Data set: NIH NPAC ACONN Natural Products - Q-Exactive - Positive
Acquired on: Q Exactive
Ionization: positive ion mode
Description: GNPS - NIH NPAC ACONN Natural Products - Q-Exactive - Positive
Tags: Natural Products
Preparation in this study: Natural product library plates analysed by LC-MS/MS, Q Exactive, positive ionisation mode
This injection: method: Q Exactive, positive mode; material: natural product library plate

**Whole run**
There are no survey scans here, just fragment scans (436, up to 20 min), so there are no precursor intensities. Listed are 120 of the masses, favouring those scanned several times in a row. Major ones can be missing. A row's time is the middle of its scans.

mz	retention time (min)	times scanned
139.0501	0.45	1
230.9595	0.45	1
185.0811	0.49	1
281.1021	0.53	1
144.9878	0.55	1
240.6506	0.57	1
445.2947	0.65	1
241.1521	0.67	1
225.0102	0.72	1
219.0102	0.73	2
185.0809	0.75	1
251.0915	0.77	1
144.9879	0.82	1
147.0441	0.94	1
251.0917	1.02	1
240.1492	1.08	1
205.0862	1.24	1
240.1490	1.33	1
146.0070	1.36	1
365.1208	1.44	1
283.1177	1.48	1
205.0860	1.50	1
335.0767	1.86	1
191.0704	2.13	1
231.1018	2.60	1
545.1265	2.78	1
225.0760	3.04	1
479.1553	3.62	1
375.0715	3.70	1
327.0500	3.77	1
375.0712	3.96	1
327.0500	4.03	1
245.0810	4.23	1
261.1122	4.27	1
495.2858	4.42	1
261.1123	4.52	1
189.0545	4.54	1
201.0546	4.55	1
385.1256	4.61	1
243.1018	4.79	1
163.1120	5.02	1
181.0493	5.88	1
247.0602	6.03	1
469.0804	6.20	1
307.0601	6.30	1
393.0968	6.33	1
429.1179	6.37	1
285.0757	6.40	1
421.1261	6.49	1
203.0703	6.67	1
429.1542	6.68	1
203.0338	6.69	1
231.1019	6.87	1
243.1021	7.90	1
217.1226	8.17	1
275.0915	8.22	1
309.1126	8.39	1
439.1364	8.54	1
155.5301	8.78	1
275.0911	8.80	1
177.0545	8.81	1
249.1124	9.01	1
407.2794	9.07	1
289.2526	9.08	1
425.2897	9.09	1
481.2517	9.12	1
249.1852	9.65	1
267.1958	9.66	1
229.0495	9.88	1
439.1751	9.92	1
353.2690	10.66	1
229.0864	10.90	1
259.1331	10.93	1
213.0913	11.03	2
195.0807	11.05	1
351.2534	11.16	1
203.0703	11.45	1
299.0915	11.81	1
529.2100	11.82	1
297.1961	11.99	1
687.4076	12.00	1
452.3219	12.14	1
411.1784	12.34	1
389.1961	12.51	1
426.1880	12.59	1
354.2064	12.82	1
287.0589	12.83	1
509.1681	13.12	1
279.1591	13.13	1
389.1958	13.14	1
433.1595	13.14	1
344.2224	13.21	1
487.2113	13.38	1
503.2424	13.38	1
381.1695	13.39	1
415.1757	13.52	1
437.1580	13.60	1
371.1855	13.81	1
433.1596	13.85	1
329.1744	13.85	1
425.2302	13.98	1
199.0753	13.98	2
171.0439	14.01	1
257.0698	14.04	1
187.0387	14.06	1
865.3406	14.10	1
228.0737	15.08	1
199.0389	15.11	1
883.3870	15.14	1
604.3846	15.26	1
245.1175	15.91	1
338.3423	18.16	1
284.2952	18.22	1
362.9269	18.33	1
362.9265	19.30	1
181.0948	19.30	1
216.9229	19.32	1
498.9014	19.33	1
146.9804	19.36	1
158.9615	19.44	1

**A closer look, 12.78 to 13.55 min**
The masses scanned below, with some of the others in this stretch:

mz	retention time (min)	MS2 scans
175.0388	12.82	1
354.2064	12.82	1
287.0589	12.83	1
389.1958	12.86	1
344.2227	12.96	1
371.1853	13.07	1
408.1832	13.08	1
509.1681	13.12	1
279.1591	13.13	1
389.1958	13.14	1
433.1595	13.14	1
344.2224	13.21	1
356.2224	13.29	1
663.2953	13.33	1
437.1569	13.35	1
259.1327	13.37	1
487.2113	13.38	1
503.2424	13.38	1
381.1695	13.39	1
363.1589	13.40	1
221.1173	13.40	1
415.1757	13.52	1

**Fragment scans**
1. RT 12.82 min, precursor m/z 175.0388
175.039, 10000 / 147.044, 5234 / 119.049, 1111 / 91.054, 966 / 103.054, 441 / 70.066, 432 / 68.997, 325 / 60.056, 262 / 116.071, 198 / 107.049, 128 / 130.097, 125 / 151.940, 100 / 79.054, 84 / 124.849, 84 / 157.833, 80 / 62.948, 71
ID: The ion is C10H7O3+. (p = 1.00).
Assigned peaks: 68.997 = C3HO2+; 91.054 = C7H7+ loss of C3O3; 103.054 = C8H7+ loss of C2O3; 119.049 = C8H7O+ loss of C2O2; 147.044 = C9H7O2+ loss of CO; 175.039 = C10H7O3+ precursor

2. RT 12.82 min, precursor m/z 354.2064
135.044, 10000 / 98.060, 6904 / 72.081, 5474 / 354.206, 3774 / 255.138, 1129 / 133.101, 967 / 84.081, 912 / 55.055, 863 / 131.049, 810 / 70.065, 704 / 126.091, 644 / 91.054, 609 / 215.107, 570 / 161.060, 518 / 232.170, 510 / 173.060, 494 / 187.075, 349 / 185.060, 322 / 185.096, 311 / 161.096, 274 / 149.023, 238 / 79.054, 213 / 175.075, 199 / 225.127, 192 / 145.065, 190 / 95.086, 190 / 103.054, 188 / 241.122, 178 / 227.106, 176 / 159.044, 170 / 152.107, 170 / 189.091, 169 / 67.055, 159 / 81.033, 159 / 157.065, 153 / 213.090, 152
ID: The ion is C22H28NO3+. (p = 1.00). Likely class: Benzodioxoles.
Assigned peaks: 55.055 = C4H7+; 70.065 = C4H8N+; 72.081 = C4H10N+; 84.081 = C5H10N+; 91.054 = C7H7+; 98.060 = C5H8NO+; 126.091 = C7H12NO+; 131.049 = C9H7O+; 133.101 = C10H13+; 135.044 = C8H7O2+; 161.060 = C10H9O2+; 173.060 = C11H9O2+; 215.107 = C14H15O2+; 232.170 = C15H22NO+; 255.138 = C17H19O2+ loss of C5H9NO; 354.206 = C22H28NO3+ precursor

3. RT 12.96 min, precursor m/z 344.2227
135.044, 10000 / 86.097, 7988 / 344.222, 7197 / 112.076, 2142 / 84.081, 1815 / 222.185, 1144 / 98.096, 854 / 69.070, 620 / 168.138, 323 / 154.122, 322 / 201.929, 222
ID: Neutral formula C21H29NO3 ([M+H]+); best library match Piperolein B, SMILES O=C(CCCCCCC=Cc1ccc2c(c1)OCO2)N1CCCCC1. (Benzodioxoles).
Assigned peaks: 69.070 = C5H9+; 84.081 = C5H10N+ tetrahydropyridinium (piperidine type); 86.097 = C5H12N+; 98.096 = C6H12N+; 112.076 = C6H10NO+; 135.044 = C8H7O2+; 154.122 = C9H16NO+; 168.138 = C10H18NO+; 222.185 = C14H24NO+; 344.222 = C21H30NO3+ precursor

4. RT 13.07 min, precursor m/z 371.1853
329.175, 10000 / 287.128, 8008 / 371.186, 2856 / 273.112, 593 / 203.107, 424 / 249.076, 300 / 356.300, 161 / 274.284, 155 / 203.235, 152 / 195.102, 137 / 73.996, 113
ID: The ion is C22H27O5+. (p = 1.00).
Assigned peaks: 203.107 = C13H15O2+; 273.112 = C16H17O4+ loss of C6H10O; 287.128 = C17H19O4+ loss of C5H8O; 329.175 = C20H25O4+ loss of C2H2O; 371.186 = C22H27O5+ precursor

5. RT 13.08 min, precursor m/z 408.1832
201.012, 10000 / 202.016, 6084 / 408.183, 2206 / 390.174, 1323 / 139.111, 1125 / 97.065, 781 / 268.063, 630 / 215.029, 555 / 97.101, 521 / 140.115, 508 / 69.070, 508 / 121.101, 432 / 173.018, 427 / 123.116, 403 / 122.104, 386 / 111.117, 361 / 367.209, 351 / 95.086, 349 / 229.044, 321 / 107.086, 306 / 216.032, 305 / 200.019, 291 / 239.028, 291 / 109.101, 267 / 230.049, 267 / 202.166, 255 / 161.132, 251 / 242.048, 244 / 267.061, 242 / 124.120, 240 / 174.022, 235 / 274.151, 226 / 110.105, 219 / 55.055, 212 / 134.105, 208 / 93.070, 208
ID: Small ions: 139.111 C9H15O+, 97.101 C7H13+, 97.065 C6H9O+, 69.070 C5H9+. No formula scored well. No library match.

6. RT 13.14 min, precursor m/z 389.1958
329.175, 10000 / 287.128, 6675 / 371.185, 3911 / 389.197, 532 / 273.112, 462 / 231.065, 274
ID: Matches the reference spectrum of 3-(5-hydroxy-2,2,7,8-tetramethyl-6-oxo-7,8-dihydropyrano[3,2-g]chromen-10-yl)hexanoic acid. Formula C22H28O6, ion [M+H]+, structure CCCC(CC(=O)O)c1c2c(c(O)c3c1OC(C)C(C)C3=O)C=CC(C)(C)O2. Alternative with the same formula: 3-[(2R,3S)-5-hydroxy-2,3,8,8-tetramethyl-4-oxo-2,3-dihydropyrano[2,3-h]chromen-6-yl]hexanoic acid (CCCC(CC(=O)O)c1c(O)c2c(c3c1OC(C)(C)C=C3)OC(C)C(C)C2=O).
Assigned peaks: 231.065 = C13H11O4+; 273.112 = C16H17O4+; 287.128 = C17H19O4+; 329.175 = C20H25O4+ loss of C2H4O2; 371.185 = C22H27O5+ loss of H2O; 389.197 = C22H29O6+ precursor

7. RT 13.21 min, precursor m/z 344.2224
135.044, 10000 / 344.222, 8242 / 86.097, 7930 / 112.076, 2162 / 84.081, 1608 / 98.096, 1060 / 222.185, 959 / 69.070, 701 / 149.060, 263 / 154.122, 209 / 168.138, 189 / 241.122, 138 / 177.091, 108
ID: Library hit: Piperolein B; C21H29NO3; [M+H]+; O=C(CCCCCCC=Cc1ccc2c(c1)OCO2)N1CCCCC1.
Assigned peaks: 69.070 = C5H9+; 84.081 = C5H10N+ tetrahydropyridinium (piperidine type); 86.097 = C5H12N+; 98.096 = C6H12N+; 112.076 = C6H10NO+; 135.044 = C8H7O2+; 149.060 = C9H9O2+; 154.122 = C9H16NO+; 168.138 = C10H18NO+; 222.185 = C14H24NO+; 241.122 = C16H17O2+; 344.222 = C21H30NO3+ precursor

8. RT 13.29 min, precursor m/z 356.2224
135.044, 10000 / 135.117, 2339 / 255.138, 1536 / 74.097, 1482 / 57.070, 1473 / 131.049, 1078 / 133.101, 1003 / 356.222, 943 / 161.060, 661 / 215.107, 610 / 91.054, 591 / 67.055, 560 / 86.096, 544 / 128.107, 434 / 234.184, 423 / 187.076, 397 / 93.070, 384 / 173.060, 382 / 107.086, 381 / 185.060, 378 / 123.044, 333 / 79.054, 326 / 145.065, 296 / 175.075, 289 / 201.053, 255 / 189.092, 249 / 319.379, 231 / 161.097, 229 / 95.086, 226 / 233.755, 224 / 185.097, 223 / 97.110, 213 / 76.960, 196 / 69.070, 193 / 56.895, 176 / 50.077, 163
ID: The ion is C22H30NO3+. (p = 1.00). Likely class: Benzodioxoles.
Assigned peaks: 57.070 = C4H9+; 67.055 = C5H7+; 74.097 = C4H12N+; 86.096 = C5H12N+; 91.054 = C7H7+; 128.107 = C7H14NO+; 131.049 = C9H7O+; 133.101 = C10H13+; 135.044 = C8H7O2+; 135.117 = C10H15+; 161.060 = C10H9O2+; 215.107 = C14H15O2+; 255.138 = C17H19O2+; 356.222 = C22H30NO3+ precursor

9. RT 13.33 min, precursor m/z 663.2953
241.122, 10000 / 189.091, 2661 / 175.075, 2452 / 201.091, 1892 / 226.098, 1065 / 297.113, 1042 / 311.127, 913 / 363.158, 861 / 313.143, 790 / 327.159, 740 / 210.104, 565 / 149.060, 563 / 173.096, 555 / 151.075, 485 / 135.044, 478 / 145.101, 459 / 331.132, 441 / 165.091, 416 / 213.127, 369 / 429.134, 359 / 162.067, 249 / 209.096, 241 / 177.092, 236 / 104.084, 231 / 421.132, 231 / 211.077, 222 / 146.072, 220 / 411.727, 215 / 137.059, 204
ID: Candidate ion formulas, none certain: C41H43O8+, score 0.54. Top candidate: [M+H]+ of C41H42O8. Under C41H43O8+: assigned ions: 363.158 C23H23O4+, 331.132 C22H19O3+, 327.159 C20H23O4+, 313.143 C19H21O4+, 311.127 C19H19O4+, 297.113 C18H17O4+, 241.122 C16H17O2+, 201.091 C13H13O2+, 189.091 C12H13O2+, 175.075 C11H11O2+, 173.096 C12H13O+, 165.091 C10H13O2+, 151.075 C9H11O2+, 149.060 C9H9O2+, 145.101 C11H13+, 135.044 C8H7O2+. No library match.

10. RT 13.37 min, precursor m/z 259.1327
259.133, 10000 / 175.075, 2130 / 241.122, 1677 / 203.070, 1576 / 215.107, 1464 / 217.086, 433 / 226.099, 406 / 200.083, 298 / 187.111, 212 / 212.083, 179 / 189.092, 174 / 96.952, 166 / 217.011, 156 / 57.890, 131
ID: The ion is C16H19O3+. (p = 1.00).
Assigned peaks: 175.075 = C11H11O2+ loss of C5H8O; 187.111 = C13H15O+ loss of C3H4O2; 189.092 = C12H13O2+ loss of C4H6O; 200.083 = C13H12O2+•; 203.070 = C12H11O3+ loss of C4H8; 215.107 = C14H15O2+ loss of C2H4O; 217.086 = C13H13O3+ loss of C3H6; 226.099 = C15H14O2+•; 241.122 = C16H17O2+ loss of H2O; 259.133 = C16H19O3+ precursor

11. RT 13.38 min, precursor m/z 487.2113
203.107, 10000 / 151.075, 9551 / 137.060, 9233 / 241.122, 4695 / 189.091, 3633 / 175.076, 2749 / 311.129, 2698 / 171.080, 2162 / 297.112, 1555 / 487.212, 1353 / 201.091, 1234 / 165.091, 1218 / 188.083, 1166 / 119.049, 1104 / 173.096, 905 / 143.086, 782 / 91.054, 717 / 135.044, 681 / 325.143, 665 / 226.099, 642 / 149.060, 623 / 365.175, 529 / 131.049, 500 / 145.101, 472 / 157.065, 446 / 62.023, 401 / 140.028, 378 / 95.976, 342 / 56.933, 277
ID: Tentative composition C30H31O6+. (p = 0.54).
Assigned peaks: 91.054 = C7H7+; 119.049 = C8H7O+; 131.049 = C9H7O+; 135.044 = C8H7O2+; 137.060 = C8H9O2+; 143.086 = C11H11+; 145.101 = C11H13+; 149.060 = C9H9O2+; 151.075 = C9H11O2+; 157.065 = C11H9O+; 165.091 = C10H13O2+; 171.080 = C12H11O+; 173.096 = C12H13O+; 175.076 = C11H11O2+; 188.083 = C12H12O2+•; 189.091 = C12H13O2+; 201.091 = C13H13O2+; 203.107 = C13H15O2+; 241.122 = C16H17O2+; 297.112 = C18H17O4+; 311.129 = C19H19O4+; 325.143 = C20H21O4+; 365.175 = C23H25O4+; 487.212 = C30H31O6+ precursor

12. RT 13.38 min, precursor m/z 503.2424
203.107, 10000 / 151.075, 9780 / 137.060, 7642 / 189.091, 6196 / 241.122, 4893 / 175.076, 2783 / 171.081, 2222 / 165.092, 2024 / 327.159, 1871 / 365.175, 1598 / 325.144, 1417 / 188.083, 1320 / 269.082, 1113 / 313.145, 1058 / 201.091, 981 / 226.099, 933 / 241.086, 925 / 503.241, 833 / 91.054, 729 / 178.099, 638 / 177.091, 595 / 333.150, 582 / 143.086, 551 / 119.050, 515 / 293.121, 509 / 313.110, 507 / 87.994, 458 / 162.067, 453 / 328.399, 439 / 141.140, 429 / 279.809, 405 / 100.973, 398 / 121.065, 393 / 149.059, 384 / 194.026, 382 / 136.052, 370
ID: Tentative composition C31H35O6+. (p = 0.59).
Assigned peaks: 91.054 = C7H7+; 119.050 = C8H7O+; 137.060 = C8H9O2+; 143.086 = C11H11+; 151.075 = C9H11O2+; 165.092 = C10H13O2+; 171.081 = C12H11O+; 175.076 = C11H11O2+; 177.091 = C11H13O2+; 188.083 = C12H12O2+•; 189.091 = C12H13O2+; 201.091 = C13H13O2+; 203.107 = C13H15O2+; 241.086 = C15H13O3+; 241.122 = C16H17O2+; 269.082 = C16H13O4+; 325.144 = C20H21O4+; 327.159 = C20H23O4+; 333.150 = C22H21O3+; 365.175 = C23H25O4+; 503.241 = C31H35O6+ precursor

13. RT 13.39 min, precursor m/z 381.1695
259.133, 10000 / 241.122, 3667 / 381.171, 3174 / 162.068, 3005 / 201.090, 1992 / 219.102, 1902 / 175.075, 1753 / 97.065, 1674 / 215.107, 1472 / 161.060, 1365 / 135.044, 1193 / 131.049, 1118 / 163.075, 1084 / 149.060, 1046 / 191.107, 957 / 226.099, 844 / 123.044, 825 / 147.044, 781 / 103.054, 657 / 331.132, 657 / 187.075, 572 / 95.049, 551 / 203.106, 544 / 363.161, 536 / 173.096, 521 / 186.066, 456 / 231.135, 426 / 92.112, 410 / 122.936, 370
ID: The ion is C23H25O5+. (p = 0.94).
Assigned peaks: 95.049 = C6H7O+; 97.065 = C6H9O+; 103.054 = C8H7+; 123.044 = C7H7O2+; 131.049 = C9H7O+; 135.044 = C8H7O2+; 147.044 = C9H7O2+; 149.060 = C9H9O2+; 161.060 = C10H9O2+; 162.068 = C10H10O2+•; 163.075 = C10H11O2+; 173.096 = C12H13O+; 175.075 = C11H11O2+; 187.075 = C12H11O2+; 191.107 = C12H15O2+; 201.090 = C13H13O2+; 203.106 = C13H15O2+; 215.107 = C14H15O2+; 219.102 = C13H15O3+; 241.122 = C16H17O2+; 259.133 = C16H19O3+; 331.132 = C22H19O3+; 381.171 = C23H25O5+ precursor

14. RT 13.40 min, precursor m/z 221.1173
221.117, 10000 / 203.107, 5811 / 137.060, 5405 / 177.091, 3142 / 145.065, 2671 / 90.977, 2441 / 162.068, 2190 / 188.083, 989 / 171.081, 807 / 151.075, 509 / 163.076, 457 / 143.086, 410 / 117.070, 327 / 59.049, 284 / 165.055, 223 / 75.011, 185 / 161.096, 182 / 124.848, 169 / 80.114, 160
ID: The ion is C13H17O3+. (p = 0.99).
Assigned peaks: 59.049 = C3H7O+; 117.070 = C9H9+; 137.060 = C8H9O2+ loss of C5H8O; 143.086 = C11H11+ loss of C2H6O3; 145.065 = C10H9O+ loss of C3H8O2; 151.075 = C9H11O2+ loss of C4H6O; 162.068 = C10H10O2+•; 163.076 = C10H11O2+ loss of C3H6O; 171.081 = C12H11O+; 177.091 = C11H13O2+ loss of C2H4O; 188.083 = C12H12O2+•; 203.107 = C13H15O2+ loss of H2O; 221.117 = C13H17O3+ precursor

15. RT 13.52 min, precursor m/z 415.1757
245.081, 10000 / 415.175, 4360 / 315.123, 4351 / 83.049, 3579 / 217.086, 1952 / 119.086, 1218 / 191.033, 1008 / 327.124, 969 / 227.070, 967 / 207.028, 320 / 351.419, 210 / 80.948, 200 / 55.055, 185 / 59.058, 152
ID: The ion is C23H27O7+. (p = 0.97). Likely class: Coumarins and derivatives.
Assigned peaks: 83.049 = C5H7O+; 119.086 = C9H11+; 191.033 = C10H7O4+; 217.086 = C13H13O3+; 227.070 = C14H11O3+; 245.081 = C14H13O4+; 315.123 = C18H19O5+; 327.124 = C19H19O5+ loss of C4H8O2; 415.175 = C23H27O7+ precursor

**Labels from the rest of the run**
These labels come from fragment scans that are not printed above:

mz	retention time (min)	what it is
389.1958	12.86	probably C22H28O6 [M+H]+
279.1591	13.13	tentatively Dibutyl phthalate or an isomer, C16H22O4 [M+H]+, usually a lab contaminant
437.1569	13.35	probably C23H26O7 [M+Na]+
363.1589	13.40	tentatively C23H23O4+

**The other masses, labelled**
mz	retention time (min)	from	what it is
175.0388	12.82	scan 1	C10H7O3+
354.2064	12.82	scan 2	C22H28NO3+
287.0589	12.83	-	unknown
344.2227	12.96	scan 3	putatively Piperolein B, C21H29NO3 [M+H]+
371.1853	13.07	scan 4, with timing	probably [M+H-H2O]+ of the molecule that gives 389.1958 (C22H28O6)
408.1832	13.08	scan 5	unknown
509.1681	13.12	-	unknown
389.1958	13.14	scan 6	putatively 3-(5-hydroxy-2,2,7,8-tetramethyl-6-oxo-7,8-dihydropyrano[3,2-g]chromen-10-yl)hexanoic acid or an isomer, C22H28O6 [M+H]+
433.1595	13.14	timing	probably [M+2Na-H]+ of the molecule that gives 389.1958 (C22H28O6)
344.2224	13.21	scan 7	putatively Piperolein B, C21H29NO3 [M+H]+
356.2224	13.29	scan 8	C22H30NO3+
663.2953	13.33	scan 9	unknown
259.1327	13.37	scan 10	C16H19O3+
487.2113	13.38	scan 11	tentatively C30H31O6+
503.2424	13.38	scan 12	tentatively C31H35O6+
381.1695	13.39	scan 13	C23H25O5+
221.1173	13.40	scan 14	C13H17O3+
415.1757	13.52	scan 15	C23H27O7+

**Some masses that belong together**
- At 13.14 min, 3 masses probably come from one molecule, putatively 3-(5-hydroxy-2,2,7,8-tetramethyl-6-oxo-7,8-dihydropyrano[3,2-g]chromen-10-yl)hexanoic acid or an isomer (C22H28O6): 389.1958 [M+H]+, 371.1853 [M+H-H2O]+ and 433.1595 [M+2Na-H]+.